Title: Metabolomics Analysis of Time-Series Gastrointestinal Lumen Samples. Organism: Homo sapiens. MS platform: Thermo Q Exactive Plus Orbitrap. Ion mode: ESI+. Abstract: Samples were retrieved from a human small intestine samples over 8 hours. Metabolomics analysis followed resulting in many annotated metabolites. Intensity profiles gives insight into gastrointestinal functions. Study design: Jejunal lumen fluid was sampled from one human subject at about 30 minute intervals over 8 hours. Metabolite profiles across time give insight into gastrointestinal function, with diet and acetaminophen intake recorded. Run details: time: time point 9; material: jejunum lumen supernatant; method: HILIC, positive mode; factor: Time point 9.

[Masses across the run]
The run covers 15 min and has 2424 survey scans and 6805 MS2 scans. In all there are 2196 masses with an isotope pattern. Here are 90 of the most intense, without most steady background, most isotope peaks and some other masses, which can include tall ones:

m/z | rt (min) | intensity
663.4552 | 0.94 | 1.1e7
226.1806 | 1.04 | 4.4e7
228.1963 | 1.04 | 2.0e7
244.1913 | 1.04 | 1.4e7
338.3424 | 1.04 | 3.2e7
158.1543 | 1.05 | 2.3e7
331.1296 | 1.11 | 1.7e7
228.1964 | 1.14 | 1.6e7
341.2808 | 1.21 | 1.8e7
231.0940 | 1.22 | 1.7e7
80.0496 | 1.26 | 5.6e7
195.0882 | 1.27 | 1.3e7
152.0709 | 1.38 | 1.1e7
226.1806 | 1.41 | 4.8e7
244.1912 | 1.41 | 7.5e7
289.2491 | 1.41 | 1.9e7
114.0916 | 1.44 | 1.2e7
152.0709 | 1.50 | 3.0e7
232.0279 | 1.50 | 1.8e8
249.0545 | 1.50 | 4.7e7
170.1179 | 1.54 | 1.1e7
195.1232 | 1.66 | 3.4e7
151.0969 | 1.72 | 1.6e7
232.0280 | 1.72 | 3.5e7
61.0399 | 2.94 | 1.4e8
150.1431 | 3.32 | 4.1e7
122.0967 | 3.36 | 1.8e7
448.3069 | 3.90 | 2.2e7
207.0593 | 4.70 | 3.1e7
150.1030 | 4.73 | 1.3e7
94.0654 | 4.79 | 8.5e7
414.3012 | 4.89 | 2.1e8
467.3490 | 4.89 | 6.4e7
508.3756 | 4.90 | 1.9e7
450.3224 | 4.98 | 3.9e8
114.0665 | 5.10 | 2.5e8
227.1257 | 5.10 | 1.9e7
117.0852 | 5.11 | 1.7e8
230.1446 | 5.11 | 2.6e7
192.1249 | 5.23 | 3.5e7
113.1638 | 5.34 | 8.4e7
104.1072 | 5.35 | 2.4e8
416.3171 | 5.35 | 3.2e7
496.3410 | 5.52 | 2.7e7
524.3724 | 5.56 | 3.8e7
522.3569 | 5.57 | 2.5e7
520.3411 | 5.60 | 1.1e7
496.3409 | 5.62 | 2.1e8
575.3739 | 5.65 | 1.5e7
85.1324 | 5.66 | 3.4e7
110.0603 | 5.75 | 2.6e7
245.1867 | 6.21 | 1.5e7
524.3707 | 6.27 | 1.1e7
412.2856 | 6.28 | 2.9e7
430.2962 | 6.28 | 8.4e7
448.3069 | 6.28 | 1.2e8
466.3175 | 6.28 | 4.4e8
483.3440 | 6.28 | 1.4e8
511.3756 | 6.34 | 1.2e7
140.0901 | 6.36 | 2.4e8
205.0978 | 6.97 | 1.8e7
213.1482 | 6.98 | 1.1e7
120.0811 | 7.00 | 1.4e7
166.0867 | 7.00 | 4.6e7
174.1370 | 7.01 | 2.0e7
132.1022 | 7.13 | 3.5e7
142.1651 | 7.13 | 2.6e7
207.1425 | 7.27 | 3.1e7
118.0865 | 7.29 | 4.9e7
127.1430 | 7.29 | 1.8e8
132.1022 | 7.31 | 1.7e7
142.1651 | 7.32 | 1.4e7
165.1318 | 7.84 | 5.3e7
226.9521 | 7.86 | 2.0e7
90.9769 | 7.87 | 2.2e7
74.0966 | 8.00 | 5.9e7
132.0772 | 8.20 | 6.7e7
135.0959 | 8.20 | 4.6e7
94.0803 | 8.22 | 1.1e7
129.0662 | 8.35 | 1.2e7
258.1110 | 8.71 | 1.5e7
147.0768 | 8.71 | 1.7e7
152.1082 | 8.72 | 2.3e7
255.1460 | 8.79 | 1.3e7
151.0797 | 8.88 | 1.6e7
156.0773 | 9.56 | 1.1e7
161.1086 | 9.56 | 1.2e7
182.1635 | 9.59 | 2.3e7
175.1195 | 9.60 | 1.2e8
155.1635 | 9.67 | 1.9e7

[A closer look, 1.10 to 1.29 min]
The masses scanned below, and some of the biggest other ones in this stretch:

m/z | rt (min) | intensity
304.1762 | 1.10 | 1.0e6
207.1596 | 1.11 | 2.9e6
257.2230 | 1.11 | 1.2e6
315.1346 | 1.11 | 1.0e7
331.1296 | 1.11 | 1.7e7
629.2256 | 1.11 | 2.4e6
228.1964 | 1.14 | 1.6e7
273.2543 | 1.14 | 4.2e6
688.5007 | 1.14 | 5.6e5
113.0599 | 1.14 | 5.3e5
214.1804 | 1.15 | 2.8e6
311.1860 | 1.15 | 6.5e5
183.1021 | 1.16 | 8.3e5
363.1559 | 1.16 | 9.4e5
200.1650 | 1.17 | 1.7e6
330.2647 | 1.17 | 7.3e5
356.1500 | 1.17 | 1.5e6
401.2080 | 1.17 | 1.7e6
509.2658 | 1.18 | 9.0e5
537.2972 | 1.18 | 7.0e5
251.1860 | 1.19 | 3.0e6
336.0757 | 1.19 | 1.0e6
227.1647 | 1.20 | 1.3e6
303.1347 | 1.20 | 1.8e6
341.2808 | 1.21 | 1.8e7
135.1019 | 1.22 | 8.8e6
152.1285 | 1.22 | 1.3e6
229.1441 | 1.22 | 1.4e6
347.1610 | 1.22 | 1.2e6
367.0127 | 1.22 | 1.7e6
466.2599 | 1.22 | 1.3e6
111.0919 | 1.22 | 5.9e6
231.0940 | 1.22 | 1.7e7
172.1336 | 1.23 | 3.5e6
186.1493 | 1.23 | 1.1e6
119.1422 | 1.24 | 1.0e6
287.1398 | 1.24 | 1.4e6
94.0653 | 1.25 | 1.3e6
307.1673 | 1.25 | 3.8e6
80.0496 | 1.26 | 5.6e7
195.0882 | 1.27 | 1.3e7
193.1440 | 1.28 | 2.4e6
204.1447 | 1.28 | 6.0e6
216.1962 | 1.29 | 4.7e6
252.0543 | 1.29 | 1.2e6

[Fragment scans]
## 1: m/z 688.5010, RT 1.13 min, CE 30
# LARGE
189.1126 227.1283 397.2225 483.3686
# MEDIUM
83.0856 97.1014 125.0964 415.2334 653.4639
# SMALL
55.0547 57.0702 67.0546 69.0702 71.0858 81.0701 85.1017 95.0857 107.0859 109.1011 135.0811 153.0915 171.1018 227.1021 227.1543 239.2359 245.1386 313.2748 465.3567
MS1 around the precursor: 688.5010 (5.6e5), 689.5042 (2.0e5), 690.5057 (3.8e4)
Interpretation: Best ion formula, uncertain: C37H70NO10+.
Peak formulas, by exact mass:
  55.0547: C4H7+
  57.0702: C4H9+
  67.0546: C5H7+
  69.0702: C5H9+
  71.0858: C5H11+
  83.0856: C6H11+
  95.0857: C7H11+
  97.1014: C7H13+
  107.0859: C8H11+
  109.1011: C8H13+
  125.0964: C8H13O+
  153.0915: C9H13O2+
  171.1018: C9H15O3+
  189.1126: C9H17O4+
  227.1283: C12H19O4+
  245.1386: C12H21O5+
  415.2334: C21H35O8+
  483.3686: C28H51O6+
  653.4639: C37H65O9+ (loss of H2O + NH3)

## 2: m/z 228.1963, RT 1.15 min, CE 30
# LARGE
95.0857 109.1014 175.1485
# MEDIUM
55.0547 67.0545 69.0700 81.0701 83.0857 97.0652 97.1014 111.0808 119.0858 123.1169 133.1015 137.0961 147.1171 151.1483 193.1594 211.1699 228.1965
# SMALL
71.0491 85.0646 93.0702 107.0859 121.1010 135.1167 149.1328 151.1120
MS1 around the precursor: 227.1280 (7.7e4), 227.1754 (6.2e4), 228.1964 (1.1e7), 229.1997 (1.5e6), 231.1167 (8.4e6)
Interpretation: Ion formula C13H26NO2+; adduct and structure open.
Peak formulas, by exact mass:
  55.0547: C4H7+
  67.0545: C5H7+
  69.0700: C5H9+
  71.0491: C4H7O+
  81.0701: C6H9+
  83.0857: C6H11+
  85.0646: C5H9O+
  93.0702: C7H9+
  95.0857: C7H11+
  97.0652: C6H9O+
  97.1014: C7H13+
  107.0859: C8H11+
  109.1014: C8H13+
  111.0808: C7H11O+
  119.0858: C9H11+
  121.1010: C9H13+
  123.1169: C9H15+
  133.1015: C10H13+
  135.1167: C10H15+
  147.1171: C11H15+
  149.1328: C11H17+
  151.1120: C10H15O+
  151.1483: C11H19+ (loss of C2H7NO2)
  175.1485: C13H19+ (loss of 2 H2O + NH3)
  193.1594: C13H21O+ (loss of H2O + NH3)
  211.1699: C13H23O2+ (loss of NH3)
  228.1965: C13H26NO2+ precursor

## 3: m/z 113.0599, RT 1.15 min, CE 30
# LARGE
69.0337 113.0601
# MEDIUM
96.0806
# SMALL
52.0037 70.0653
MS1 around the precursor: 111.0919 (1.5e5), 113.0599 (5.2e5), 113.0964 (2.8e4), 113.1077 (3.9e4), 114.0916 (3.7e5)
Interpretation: Ion formula C6H9O2+; adduct and structure open.
Structure candidates for C6H10O3 [M+H-H2O]+, most likely first:
  (Hydroxyethyl)methacrylate, C=C(C)C(=O)OCCO, p=0.42
  2-hydroxyethyl but-2-enoate, CC=CC(=O)OCCO, p=0.04
  not listed, p=0.54
Peak formulas, by exact mass:
  69.0337: C4H5O+ (loss of C2H4O)
  113.0601: C6H9O2+ precursor

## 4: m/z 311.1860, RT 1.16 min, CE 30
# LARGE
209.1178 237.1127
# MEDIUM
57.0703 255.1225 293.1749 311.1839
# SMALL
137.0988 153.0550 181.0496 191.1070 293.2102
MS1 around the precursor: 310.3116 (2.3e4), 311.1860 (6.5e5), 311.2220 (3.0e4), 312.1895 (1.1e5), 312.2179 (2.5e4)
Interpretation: Likely formula C17H26O5 ([M+H]+, ion C17H27O5+).
Peak formulas, by exact mass:
  57.0703: C4H9+
  209.1178: C12H17O3+
  237.1127: C13H17O4+ (loss of C4H10O)
  255.1225: C13H19O5+ (loss of C4H8)
  293.1749: C17H25O4+ (loss of H2O)
  311.1839: C17H27O5+ precursor

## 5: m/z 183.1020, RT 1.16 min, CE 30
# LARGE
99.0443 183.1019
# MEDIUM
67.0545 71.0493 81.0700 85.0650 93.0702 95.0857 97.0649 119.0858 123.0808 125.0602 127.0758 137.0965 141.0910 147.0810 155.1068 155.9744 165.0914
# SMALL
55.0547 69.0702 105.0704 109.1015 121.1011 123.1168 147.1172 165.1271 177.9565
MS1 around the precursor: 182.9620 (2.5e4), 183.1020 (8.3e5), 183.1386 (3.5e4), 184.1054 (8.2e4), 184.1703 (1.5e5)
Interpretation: Ion formula C10H15O3+; adduct and structure open.
Peak formulas, by exact mass:
  67.0545: C5H7+
  69.0702: C5H9+
  71.0493: C4H7O+
  81.0700: C6H9+
  85.0650: C5H9O+ (loss of C5H6O2)
  93.0702: C7H9+ (loss of C3H6O3)
  95.0857: C7H11+ (loss of C3H4O3)
  97.0649: C6H9O+ (loss of C4H6O2)
  99.0443: C5H7O2+ (loss of C5H8O)
  105.0704: C8H9+ (loss of C2H6O3)
  109.1015: C8H13+ (loss of C2H2O3)
  119.0858: C9H11+ (loss of CH2O2 + H2O)
  121.1011: C9H13+ (loss of CH2O3)
  123.0808: C8H11O+ (loss of C2H4O2)
  125.0602: C7H9O2+ (loss of C3H6O)
  127.0758: C7H11O2+ (loss of C3H4O)
  137.0965: C9H13O+ (loss of CH2O2)
  141.0910: C8H13O2+ (loss of C2H2O)
  147.0810: C10H11O+ (loss of 2 H2O)
  155.1068: C9H15O2+ (loss of CO)
  165.0914: C10H13O2+ (loss of H2O)
  183.1019: C10H15O3+ precursor

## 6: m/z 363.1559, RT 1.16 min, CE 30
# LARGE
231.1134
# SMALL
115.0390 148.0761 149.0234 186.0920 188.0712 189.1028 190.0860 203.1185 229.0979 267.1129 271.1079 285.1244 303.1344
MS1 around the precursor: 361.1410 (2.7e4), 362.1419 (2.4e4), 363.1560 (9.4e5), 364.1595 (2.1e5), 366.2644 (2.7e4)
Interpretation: Likely formula C18H22N2O6 ([M+H]+, ion C18H23N2O6+).
Peak formulas, by exact mass:
  188.0712: C11H10NO2+
  203.1185: C12H15N2O+
  231.1134: C13H15N2O2+
  303.1344: C16H19N2O4+ (loss of C2H4O2)

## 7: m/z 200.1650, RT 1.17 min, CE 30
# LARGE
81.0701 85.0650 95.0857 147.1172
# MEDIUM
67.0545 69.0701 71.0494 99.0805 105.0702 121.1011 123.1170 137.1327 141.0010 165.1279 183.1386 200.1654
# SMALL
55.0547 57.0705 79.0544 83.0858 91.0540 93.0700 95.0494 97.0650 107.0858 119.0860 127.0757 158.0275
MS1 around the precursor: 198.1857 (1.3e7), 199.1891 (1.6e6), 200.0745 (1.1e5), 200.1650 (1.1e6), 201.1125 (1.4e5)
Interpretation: Ion formula C11H22NO2+; adduct and structure open.
Peak formulas, by exact mass:
  55.0547: C4H7+
  67.0545: C5H7+
  69.0701: C5H9+
  71.0494: C4H7O+
  81.0701: C6H9+
  83.0858: C6H11+
  85.0650: C5H9O+
  91.0540: C7H7+
  93.0700: C7H9+
  95.0494: C6H7O+
  95.0857: C7H11+
  97.0650: C6H9O+
  99.0805: C6H11O+
  105.0702: C8H9+
  107.0858: C8H11+
  119.0860: C9H11+
  121.1011: C9H13+
  123.1170: C9H15+ (loss of C2H7NO2)
  137.1327: C10H17+ (loss of CH5NO2)
  147.1172: C11H15+ (loss of 2 H2O + NH3)
  165.1279: C11H17O+ (loss of H2O + NH3)
  183.1386: C11H19O2+ (loss of NH3)
  200.1654: C11H22NO2+ precursor

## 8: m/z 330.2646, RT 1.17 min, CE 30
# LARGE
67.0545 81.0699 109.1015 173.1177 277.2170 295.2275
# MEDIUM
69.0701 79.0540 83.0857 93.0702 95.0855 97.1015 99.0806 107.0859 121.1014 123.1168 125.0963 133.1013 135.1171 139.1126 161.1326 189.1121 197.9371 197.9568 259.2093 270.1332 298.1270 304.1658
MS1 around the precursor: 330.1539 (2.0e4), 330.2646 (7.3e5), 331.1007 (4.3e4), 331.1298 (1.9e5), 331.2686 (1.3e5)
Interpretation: Likely formula C18H32O4 ([M+NH4]+, ion C18H36NO4+).
Peak formulas, by exact mass:
  67.0545: C5H7+
  69.0701: C5H9+
  79.0540: C6H7+
  81.0699: C6H9+
  83.0857: C6H11+
  93.0702: C7H9+
  95.0855: C7H11+
  97.1015: C7H13+
  99.0806: C6H11O+
  107.0859: C8H11+
  109.1015: C8H13+
  121.1014: C9H13+
  123.1168: C9H15+
  125.0963: C8H13O+
  133.1013: C10H13+
  135.1171: C10H15+
  139.1126: C9H15O+
  161.1326: C12H17+
  173.1177: C9H17O3+
  189.1121: C9H17O4+
  277.2170: C18H29O2+ (loss of 2 H2O + NH3)
  295.2275: C18H31O3+ (loss of H2O + NH3)

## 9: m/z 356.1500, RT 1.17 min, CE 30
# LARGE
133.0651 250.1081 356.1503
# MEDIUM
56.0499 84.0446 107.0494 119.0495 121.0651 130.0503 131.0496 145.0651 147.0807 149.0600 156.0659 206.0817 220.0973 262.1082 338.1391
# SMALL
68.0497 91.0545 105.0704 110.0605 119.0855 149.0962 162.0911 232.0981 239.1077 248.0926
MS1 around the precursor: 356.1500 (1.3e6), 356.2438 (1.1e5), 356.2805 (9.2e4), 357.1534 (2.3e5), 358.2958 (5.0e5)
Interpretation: Ion formula C20H22NO5+; adduct and structure open.
Peak formulas, by exact mass:
  56.0499: C3H6N+
  68.0497: C4H6N+
  84.0446: C4H6NO+
  91.0545: C7H7+
  105.0704: C8H9+
  107.0494: C7H7O+
  110.0605: C6H8NO+
  119.0495: C8H7O+
  119.0855: C9H11+
  121.0651: C8H9O+
  130.0503: C5H8NO3+
  131.0496: C9H7O+
  133.0651: C9H9O+
  145.0651: C10H9O+
  147.0807: C10H11O+
  149.0600: C9H9O2+
  149.0962: C10H13O+
  156.0659: C7H10NO3+
  206.0817: C11H12NO3+
  220.0973: C12H14NO3+
  232.0981: C13H14NO3+
  239.1077: C16H15O2+
  248.0926: C13H14NO4+
  250.1081: C13H16NO4+
  262.1082: C14H16NO4+ (loss of C6H6O)
  338.1391: C20H20NO4+ (loss of H2O)
  356.1503: C20H22NO5+ precursor

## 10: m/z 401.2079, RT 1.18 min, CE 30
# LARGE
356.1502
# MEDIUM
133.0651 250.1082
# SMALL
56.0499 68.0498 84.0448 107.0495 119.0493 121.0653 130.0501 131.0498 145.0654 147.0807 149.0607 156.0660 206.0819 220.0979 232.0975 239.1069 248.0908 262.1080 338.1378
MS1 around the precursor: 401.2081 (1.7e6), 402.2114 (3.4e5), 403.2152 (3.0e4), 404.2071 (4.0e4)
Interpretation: Best ion formula, uncertain: C22H29N2O5+.
Peak formulas, by exact mass:
  107.0495: C7H7O+
  131.0498: C9H7O+
  133.0651: C9H9O+
  145.0654: C10H9O+
  147.0807: C10H11O+
  206.0819: C11H12NO3+
  220.0979: C12H14NO3+
  250.1082: C13H16NO4+
  262.1080: C14H16NO4+
  356.1502: C20H22NO5+ (loss of C2H7N)

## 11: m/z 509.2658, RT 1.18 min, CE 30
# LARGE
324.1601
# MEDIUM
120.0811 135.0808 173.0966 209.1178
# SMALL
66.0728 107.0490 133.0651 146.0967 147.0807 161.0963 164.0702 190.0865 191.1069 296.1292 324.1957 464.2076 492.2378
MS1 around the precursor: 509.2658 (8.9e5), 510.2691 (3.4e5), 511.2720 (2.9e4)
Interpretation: Best ion formula, uncertain: C29H37N2O6+.
Peak formulas, by exact mass:
  120.0811: C8H10N+
  135.0808: C9H11O+
  146.0967: C10H12N+
  173.0966: C12H13O+
  209.1178: C12H17O3+
  296.1292: C18H18NO3+
  324.1601: C20H22NO3+
  492.2378: C29H34NO6+ (loss of NH3)

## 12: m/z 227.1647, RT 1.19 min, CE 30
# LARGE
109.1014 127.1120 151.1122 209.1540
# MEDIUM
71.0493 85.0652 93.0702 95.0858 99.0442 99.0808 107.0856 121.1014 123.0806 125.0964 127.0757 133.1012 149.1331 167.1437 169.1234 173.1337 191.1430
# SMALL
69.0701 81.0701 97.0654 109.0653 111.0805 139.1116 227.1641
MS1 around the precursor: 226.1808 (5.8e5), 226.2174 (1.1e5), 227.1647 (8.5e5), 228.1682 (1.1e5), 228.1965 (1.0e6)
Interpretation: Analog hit: 7-methylidene-10-oxo-4-propan-2-ylundec-5-enoic acid | C=C(C=CC(CCC(=O)O)C(C)C)CCC(C)=O | [M+H]+ | delta -26.0157 | -C2H2. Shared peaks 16, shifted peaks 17. So [M+H]+ of C13H22O3. The scaffold is a hypothesis.
Peak formulas, by exact mass:
  69.0701: C5H9+
  71.0493: C4H7O+
  81.0701: C6H9+
  85.0652: C5H9O+
  93.0702: C7H9+
  95.0858: C7H11+
  97.0654: C6H9O+
  99.0442: C5H7O2+
  107.0856: C8H11+
  109.0653: C7H9O+
  109.1014: C8H13+
  111.0805: C7H11O+
  121.1014: C9H13+
  123.0806: C8H11O+
  127.0757: C7H11O2+
  127.1120: C8H15O+
  133.1012: C10H13+
  139.1116: C9H15O+ (loss of C4H8O2)
  149.1331: C11H17+ (loss of C2H6O3)
  151.1122: C10H15O+ (loss of C3H8O2)
  167.1437: C11H19O+ (loss of C2H4O2)
  169.1234: C10H17O2+ (loss of C3H6O)
  173.1337: C13H17+ (loss of 3 H2O)
  191.1430: C13H19O+ (loss of 2 H2O)
  209.1540: C13H21O2+ (loss of H2O)
  227.1641: C13H23O3+ precursor

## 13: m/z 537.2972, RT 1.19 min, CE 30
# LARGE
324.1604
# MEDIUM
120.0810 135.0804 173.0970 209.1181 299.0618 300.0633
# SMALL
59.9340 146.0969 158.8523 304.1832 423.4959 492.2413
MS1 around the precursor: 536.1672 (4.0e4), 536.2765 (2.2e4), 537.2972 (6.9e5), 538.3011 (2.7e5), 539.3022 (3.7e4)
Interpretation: Candidate ion formulas, none certain: C31H41N2O6+, score 0.80. If C31H41N2O6+: peaks explained: 324.1604 C20H22NO3+, 209.1181 C12H17O3+, 173.0970 C12H13O+, 146.0969 C10H12N+, 135.0804 C9H11O+, 120.0810 C8H10N+.

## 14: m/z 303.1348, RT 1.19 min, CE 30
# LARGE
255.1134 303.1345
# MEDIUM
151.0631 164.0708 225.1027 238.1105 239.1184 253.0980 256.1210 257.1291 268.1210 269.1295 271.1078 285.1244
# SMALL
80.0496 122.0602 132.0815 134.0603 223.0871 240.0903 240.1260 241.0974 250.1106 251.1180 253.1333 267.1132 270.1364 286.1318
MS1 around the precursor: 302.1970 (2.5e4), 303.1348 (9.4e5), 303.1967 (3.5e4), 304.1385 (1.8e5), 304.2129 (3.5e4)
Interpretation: Ion formula C16H19N2O4+; adduct and structure open.
Peak formulas, by exact mass:
  80.0496: C5H6N+
  122.0602: C7H8NO+
  132.0815: C9H10N+
  134.0603: C8H8NO+
  151.0631: C8H9NO2+•
  164.0708: C9H10NO2+
  223.0871: C14H11N2O+
  225.1027: C14H13N2O+ (loss of C2H6O3)
  238.1105: C15H14N2O+•
  239.1184: C15H15N2O+ (loss of CH2O2 + H2O)
  241.0974: C14H13N2O2+ (loss of C2H6O2)
  253.0980: C15H13N2O2+
  255.1134: C15H15N2O2+ (loss of CH4O2)
  256.1210: C15H16N2O2+•
  257.1291: C15H17N2O2+ (loss of CH2O2)
  267.1132: C16H15N2O2+ (loss of 2 H2O)
  268.1210: C16H16N2O2+•
  271.1078: C15H15N2O3+ (loss of CH4O)
  285.1244: C16H17N2O3+ (loss of H2O)
  303.1345: C16H19N2O4+ precursor

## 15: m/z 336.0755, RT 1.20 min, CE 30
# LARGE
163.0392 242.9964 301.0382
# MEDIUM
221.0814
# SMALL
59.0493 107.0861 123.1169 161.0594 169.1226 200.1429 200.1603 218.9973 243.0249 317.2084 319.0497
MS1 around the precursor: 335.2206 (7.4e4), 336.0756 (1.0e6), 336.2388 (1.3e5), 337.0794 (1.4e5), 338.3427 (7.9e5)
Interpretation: Likely formula C12H14O8S ([M+NH4]+, ion C12H18NO8S+).
Peak formulas, by exact mass:
  123.1169: C9H15+
  163.0392: C9H7O3+
  169.1226: C10H17O2+
  242.9964: C9H7O6S+
  301.0382: C12H13O7S+ (loss of H2O + NH3)

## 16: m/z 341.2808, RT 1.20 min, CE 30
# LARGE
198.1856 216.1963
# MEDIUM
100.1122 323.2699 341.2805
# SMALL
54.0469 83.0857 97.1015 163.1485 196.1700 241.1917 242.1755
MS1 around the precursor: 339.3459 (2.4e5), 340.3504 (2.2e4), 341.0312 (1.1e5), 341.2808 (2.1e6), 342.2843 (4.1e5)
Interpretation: CUDA (internal standard), C19H36N2O3, [M+H]+, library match (level 2). SMILES O=C(O)CCCCCCCCCCCN=C(O)NC1CCCCC1 Chain isomers are possible.
Peak formulas, by exact mass:
  83.0857: C6H11+
  97.1015: C7H13+
  100.1122: C6H14N+
  163.1485: C12H19+
  196.1700: C12H22NO+
  198.1856: C12H24NO+
  216.1963: C12H26NO2+
  241.1917: C13H25N2O2+
  242.1755: C13H24NO3+ (loss of C6H13N)
  323.2699: C19H35N2O2+ (loss of H2O)
  341.2805: C19H37N2O3+ precursor

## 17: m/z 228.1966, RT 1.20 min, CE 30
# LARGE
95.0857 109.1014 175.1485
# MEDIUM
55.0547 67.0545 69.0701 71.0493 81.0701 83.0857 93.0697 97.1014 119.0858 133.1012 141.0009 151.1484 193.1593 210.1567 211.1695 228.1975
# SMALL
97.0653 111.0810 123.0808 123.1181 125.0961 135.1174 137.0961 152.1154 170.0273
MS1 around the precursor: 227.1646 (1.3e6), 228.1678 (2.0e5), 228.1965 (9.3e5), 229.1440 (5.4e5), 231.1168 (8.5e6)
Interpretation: Ion formula C13H26NO2+; adduct and structure open. Likely class: Fatty Acyls.
Peak formulas, by exact mass:
  55.0547: C4H7+
  67.0545: C5H7+
  69.0701: C5H9+
  71.0493: C4H7O+
  81.0701: C6H9+
  83.0857: C6H11+
  93.0697: C7H9+
  95.0857: C7H11+
  97.0653: C6H9O+
  97.1014: C7H13+
  109.1014: C8H13+
  111.0810: C7H11O+
  119.0858: C9H11+
  123.0808: C8H11O+
  123.1181: C9H15+
  125.0961: C8H13O+
  133.1012: C10H13+
  135.1174: C10H15+
  151.1484: C11H19+ (loss of C2H7NO2)
  175.1485: C13H19+ (loss of 2 H2O + NH3)
  193.1593: C13H21O+ (loss of H2O + NH3)
  211.1695: C13H23O2+ (loss of NH3)
  228.1975: C13H26NO2+ precursor

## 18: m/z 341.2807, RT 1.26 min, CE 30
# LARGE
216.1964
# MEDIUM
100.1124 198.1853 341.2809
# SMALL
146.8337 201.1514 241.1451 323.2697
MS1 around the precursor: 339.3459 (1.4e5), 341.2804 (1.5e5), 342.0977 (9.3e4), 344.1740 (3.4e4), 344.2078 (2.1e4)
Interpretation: [M+H]+ of C19H36N2O3: CUDA (internal standard), O=C(O)CCCCCCCCCCCNC(=O)NC1CCCCC1, or an isomer much like it.
Peak formulas, by exact mass:
  100.1124: C6H14N+
  198.1853: C12H24NO+
  216.1964: C12H26NO2+
  323.2697: C19H35N2O2+ (loss of H2O)
  341.2809: C19H37N2O3+ precursor

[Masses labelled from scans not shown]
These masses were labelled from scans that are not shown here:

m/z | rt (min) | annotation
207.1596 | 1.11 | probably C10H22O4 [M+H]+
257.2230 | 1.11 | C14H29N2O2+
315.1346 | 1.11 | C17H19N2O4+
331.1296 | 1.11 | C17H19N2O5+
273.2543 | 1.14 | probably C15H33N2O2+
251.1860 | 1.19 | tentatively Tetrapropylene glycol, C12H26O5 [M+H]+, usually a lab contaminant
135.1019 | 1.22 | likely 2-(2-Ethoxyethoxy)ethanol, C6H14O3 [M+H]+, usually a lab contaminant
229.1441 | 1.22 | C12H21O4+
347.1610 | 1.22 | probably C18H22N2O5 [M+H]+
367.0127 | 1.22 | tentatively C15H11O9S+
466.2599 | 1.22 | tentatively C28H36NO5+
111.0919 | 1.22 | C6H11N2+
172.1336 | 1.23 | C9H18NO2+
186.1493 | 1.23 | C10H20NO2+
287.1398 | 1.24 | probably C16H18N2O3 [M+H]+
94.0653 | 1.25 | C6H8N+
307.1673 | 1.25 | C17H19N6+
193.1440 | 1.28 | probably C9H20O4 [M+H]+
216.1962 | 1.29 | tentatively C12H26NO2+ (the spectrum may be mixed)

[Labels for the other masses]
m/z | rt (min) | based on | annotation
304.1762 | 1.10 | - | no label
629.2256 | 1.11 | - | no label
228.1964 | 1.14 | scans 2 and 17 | C13H26NO2+
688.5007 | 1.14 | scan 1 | tentatively C37H70NO10+
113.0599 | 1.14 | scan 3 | C6H9O2+
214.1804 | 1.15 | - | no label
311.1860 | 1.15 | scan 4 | probably C17H26O5 [M+H]+
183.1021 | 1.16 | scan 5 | C10H15O3+
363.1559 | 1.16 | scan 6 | probably C18H22N2O6 [M+H]+
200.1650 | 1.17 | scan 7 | C11H22NO2+
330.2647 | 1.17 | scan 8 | probably C18H32O4 [M+NH4]+
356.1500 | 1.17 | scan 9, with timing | C20H22NO5+, probably an in-source fragment of the molecule that gives 401.2080 (tentatively C22H29N2O5+)
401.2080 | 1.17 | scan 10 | tentatively C22H29N2O5+
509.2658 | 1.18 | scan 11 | tentatively C29H37N2O6+
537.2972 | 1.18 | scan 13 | no label
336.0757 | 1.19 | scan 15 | probably C12H14O8S [M+NH4]+
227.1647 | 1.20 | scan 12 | probably C13H22O3 [M+H]+
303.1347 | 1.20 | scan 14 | C16H19N2O4+
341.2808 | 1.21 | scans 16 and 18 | putatively CUDA (internal standard) or an isomer, C19H36N2O3 [M+H]+, often an added standard
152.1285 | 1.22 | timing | probably [M+NH4]+ of the molecule that gives 135.1019 (likely 2-(2-Ethoxyethoxy)ethanol), usually a lab contaminant
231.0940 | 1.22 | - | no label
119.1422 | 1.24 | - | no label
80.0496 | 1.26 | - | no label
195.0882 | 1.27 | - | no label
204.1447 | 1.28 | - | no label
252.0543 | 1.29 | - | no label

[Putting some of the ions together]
- At 1.22 min, 2 masses probably come from one molecule, likely 2-(2-Ethoxyethoxy)ethanol (C6H14O3), usually a lab contaminant: 135.1019 [M+H]+ and 152.1285 [M+NH4]+.